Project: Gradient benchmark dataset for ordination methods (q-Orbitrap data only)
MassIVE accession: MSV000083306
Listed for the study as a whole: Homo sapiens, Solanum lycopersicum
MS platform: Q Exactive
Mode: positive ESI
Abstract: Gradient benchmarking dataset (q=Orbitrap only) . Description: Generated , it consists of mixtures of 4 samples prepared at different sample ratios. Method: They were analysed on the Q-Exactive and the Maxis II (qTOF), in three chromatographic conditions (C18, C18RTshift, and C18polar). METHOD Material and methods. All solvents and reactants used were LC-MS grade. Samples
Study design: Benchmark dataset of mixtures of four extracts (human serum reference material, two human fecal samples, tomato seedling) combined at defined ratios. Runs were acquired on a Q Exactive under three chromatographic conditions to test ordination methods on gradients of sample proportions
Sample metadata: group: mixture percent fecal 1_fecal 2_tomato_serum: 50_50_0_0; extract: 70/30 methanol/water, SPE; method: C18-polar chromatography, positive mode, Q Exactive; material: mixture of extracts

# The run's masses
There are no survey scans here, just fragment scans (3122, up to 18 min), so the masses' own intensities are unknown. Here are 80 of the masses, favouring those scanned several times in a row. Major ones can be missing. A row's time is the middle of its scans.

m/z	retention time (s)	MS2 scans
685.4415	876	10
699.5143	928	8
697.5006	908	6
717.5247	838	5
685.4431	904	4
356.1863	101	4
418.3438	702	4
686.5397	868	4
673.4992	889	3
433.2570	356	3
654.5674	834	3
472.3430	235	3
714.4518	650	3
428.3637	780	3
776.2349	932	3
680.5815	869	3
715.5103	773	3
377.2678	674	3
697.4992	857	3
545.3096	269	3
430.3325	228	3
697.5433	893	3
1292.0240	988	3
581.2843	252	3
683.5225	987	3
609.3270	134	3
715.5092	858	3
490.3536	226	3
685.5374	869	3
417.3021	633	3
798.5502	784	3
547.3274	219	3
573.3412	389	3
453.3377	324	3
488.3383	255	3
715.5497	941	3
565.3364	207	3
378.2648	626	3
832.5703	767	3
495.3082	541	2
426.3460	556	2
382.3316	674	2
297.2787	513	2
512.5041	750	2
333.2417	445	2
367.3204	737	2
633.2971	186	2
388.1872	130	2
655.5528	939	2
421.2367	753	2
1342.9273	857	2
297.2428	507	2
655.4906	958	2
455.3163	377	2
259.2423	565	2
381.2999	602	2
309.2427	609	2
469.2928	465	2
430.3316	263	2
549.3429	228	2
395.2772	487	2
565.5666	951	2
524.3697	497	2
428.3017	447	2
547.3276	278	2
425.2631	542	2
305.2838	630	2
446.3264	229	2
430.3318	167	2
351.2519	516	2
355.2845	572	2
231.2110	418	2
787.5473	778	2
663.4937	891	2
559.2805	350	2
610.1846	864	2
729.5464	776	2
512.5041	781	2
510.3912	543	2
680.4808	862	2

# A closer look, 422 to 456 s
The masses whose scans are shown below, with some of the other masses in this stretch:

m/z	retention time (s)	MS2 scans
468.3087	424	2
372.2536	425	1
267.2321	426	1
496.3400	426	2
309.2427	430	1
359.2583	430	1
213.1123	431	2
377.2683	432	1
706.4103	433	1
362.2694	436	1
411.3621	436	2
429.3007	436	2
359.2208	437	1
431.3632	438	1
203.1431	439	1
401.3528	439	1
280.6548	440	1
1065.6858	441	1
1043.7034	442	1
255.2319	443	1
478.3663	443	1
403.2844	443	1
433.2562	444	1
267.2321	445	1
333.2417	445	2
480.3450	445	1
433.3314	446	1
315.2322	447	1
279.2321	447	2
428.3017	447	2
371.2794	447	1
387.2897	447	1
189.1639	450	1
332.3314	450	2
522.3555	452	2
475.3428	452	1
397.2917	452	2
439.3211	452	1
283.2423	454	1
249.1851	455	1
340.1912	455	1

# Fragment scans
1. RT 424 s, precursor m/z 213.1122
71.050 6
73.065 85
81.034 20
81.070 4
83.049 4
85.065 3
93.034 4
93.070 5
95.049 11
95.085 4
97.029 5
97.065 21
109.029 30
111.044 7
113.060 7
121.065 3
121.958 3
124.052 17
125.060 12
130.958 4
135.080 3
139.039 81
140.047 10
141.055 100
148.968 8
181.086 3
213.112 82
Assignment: Ion C11H17O4+, likely [M+H]+ of C11H16O4; structure open. Estimated probability 0.83.

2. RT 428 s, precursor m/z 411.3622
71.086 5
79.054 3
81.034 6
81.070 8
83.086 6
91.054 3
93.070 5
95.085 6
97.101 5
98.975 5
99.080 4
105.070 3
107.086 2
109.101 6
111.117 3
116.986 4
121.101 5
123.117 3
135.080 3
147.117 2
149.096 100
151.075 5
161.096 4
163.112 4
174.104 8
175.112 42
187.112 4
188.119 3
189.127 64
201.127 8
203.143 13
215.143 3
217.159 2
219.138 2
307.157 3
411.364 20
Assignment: [M+H]+ of C29H46O; a weak lead is CC(C)=CCCC(C)CCCC(C)=CCCC1(C)CCc2cc(C)c(C)c(C)c2O1 or something close to it. Estimated probability 0.51. Class: Prenol lipids.
Possible structures (probability): 0.09 CC(C)=CCCC(C)CCCC(C)=CCCC1(C)CCc2cc(C)c(C)c(C)c2O1 as [M+H]+; 0.06 CC(C)=CCCC(C)CCCC(C)CCCC1(C)CCc2c(C)c(O)c(C)c(C)c2O1 as [M+H-H2O]+; 0.03 CC(C)=CCCC(C)CCCC(C)=CCCC1(C)CCc2c(C)cc(C)c(C)c2O1 as [M+H]+ (in silico); 0.82 something else

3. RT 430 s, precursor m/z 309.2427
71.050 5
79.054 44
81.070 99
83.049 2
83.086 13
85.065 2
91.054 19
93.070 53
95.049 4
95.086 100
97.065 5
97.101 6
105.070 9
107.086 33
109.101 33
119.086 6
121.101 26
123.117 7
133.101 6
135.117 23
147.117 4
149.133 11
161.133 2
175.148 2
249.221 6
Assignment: A weak lead: MG 16:2, C19H34O4, [M+H-H2O]+. Estimated probability 0.57.

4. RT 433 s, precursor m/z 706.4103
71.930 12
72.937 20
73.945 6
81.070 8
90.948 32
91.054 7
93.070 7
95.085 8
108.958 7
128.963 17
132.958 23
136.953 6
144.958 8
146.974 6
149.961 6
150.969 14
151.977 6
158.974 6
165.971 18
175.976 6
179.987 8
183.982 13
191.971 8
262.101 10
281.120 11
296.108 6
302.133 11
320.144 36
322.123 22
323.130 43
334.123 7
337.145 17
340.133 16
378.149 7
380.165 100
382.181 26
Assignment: Low-mass fragments fit 95.085 C7H11+, 93.070 C7H9+, 91.054 C7H7+, 81.070 C6H9+.

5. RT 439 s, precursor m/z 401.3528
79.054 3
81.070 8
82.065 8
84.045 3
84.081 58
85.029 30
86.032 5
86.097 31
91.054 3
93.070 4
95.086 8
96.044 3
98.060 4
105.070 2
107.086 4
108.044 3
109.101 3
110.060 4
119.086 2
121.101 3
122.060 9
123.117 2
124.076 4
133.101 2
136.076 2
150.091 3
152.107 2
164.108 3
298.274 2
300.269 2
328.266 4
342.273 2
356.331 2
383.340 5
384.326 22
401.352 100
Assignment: Mass differences fit NH3 to 384.326. Ion formula probably C26H45N2O+. Estimated probability 0.72.

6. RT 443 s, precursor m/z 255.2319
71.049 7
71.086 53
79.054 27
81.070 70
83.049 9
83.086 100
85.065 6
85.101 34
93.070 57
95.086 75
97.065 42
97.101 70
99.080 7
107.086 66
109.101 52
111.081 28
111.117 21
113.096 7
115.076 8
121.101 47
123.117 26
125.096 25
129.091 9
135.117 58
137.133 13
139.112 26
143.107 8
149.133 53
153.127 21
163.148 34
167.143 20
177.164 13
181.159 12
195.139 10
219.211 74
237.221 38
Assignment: Ion formula C16H31O2+; adduct and structure open. Estimated probability 1.00. Class: Fatty Acyls.

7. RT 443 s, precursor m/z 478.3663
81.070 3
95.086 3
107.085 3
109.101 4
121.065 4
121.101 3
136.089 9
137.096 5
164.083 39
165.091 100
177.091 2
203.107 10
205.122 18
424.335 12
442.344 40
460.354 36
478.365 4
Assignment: Mass differences fit H2O to 460.354, 2 H2O to 442.344, 3 H2O to 424.335. Tentative formulas, best first: C25H53NO5P+ 0.55. Top candidate: [M+H]+ of C25H52NO5P.

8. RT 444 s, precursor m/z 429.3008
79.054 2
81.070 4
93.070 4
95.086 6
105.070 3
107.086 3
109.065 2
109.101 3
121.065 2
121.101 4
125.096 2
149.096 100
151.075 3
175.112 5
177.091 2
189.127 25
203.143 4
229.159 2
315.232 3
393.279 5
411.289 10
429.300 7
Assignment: Ion formula C27H41O4+; adduct and structure open. Estimated probability 1.00.

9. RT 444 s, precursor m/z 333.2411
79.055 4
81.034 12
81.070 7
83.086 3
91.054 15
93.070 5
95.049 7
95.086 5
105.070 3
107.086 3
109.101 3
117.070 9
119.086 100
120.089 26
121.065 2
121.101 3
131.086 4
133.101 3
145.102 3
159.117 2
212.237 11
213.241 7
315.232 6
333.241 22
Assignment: Ion formula probably C21H33O3+. Estimated probability 0.79.

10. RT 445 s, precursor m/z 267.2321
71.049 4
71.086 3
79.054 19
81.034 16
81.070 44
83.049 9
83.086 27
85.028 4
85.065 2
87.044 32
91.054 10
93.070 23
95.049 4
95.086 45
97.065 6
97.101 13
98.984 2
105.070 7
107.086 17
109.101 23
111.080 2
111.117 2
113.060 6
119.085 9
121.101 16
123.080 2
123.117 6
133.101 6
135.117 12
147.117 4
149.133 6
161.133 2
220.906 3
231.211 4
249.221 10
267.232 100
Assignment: Ion formula C17H31O2+; adduct and structure open. Estimated probability 1.00.

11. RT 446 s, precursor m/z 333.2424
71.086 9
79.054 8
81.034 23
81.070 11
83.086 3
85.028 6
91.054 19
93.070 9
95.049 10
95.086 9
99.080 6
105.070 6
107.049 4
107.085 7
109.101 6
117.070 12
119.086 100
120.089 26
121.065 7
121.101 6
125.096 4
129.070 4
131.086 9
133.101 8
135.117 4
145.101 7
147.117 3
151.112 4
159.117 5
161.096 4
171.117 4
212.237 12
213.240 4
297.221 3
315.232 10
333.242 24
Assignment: Ion formula probably C21H33O3+. Estimated probability 0.79.

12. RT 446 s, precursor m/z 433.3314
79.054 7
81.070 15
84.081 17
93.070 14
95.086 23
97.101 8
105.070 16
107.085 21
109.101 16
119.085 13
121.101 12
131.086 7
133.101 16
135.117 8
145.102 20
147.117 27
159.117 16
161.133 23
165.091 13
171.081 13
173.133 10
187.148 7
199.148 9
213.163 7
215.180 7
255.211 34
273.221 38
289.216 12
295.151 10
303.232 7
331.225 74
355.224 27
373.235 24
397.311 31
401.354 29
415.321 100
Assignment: Mass differences fit H2O to 415.321, 2 H2O to 397.311. Low-mass fragments fit 161.133 C12H17+, 147.117 C11H15+, 145.102 C11H13+, 107.085 C8H11+, 95.086 C7H11+.

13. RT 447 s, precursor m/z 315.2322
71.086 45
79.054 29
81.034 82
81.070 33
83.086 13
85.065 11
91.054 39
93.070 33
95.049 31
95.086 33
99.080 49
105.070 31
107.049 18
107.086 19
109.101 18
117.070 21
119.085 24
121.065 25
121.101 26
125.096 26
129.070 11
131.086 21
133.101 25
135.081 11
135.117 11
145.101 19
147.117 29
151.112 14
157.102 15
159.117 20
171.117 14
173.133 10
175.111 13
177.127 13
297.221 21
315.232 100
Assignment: Ion formula C21H31O2+; adduct and structure open. Estimated probability 0.98.

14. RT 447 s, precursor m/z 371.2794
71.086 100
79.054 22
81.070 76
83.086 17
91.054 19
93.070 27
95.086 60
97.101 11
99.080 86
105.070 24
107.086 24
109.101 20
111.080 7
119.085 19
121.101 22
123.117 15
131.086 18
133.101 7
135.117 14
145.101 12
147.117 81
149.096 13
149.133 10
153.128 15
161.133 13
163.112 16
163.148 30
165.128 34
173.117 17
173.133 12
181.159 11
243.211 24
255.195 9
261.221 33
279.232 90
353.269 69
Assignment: Mass differences fit H2O to 353.269. Likely the lipid MG 18:2;O (C21H38O5, [M+H]+). Estimated probability 0.71.

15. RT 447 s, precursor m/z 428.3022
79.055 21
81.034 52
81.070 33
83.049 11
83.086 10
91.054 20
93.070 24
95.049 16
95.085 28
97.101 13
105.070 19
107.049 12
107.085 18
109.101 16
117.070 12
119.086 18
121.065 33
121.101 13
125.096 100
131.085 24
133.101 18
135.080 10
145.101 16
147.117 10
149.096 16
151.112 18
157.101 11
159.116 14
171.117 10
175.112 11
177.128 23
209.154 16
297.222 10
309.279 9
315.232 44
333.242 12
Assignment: Ion C23H42NO6+, likely [M+NH4]+ of C23H38O6; structure open. Estimated probability 0.73.

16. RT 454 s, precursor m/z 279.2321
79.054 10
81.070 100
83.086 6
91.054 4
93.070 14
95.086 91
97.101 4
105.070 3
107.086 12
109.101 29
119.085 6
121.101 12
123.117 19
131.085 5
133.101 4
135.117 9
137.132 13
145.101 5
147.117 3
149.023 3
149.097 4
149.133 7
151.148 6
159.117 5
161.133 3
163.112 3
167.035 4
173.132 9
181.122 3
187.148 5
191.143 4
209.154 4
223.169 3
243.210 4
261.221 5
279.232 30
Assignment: [M+H]+ of FA 18:3, C18H30O2; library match, given at the level the spectrum supports. The chain is known only by its carbons and double bonds. Compound class: fatty acid.

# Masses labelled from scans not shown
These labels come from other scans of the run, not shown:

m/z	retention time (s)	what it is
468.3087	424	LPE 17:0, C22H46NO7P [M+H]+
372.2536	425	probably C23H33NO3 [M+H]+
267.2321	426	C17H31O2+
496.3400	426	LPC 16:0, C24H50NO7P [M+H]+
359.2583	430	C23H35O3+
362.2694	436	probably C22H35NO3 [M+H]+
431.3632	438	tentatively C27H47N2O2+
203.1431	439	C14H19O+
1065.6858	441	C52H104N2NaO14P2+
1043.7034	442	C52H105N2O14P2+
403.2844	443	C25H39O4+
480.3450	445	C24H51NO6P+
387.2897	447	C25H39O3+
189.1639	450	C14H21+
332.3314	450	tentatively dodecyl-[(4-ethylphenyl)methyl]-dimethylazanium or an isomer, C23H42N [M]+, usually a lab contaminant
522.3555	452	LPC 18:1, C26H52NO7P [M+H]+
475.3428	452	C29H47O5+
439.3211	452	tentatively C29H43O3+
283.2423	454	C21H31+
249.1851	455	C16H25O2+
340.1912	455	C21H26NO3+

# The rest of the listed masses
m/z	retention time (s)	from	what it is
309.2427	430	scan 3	tentatively MG 16:2, C19H34O4 [M+H-H2O]+
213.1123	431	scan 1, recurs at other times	probably C11H16O4 [M+H]+ (perhaps background, or a peak's tail)
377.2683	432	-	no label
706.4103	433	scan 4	no label
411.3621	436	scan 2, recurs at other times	tentatively CC(C)=CCCC(C)CCCC(C)=CCCC1(C)CCc2cc(C)c(C)c(C)c2O1 or an isomer, C29H46O [M+H]+ (perhaps background, or a peak's tail)
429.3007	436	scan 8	C27H41O4+
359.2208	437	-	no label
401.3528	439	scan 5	tentatively C26H45N2O+
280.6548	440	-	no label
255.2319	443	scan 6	C16H31O2+
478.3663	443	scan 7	no label
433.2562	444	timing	probably [M+Na]+ of the molecule that gives 428.3017 (C23H38O6)
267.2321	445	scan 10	C17H31O2+
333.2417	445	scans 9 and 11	tentatively C21H33O3+
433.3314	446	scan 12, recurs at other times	no label (perhaps background, or a peak's tail)
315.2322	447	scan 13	C21H31O2+
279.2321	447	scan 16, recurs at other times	putatively FA 18:3, C18H30O2 [M+H]+ (perhaps background, or a peak's tail)
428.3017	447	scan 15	probably C23H38O6 [M+NH4]+
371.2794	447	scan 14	likely MG 18:2;O, C21H38O5 [M+H]+
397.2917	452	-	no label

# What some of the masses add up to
- At 447 s, 2 masses probably come from one molecule, C23H38O6: 428.3017 [M+NH4]+ and 433.2562 [M+Na]+.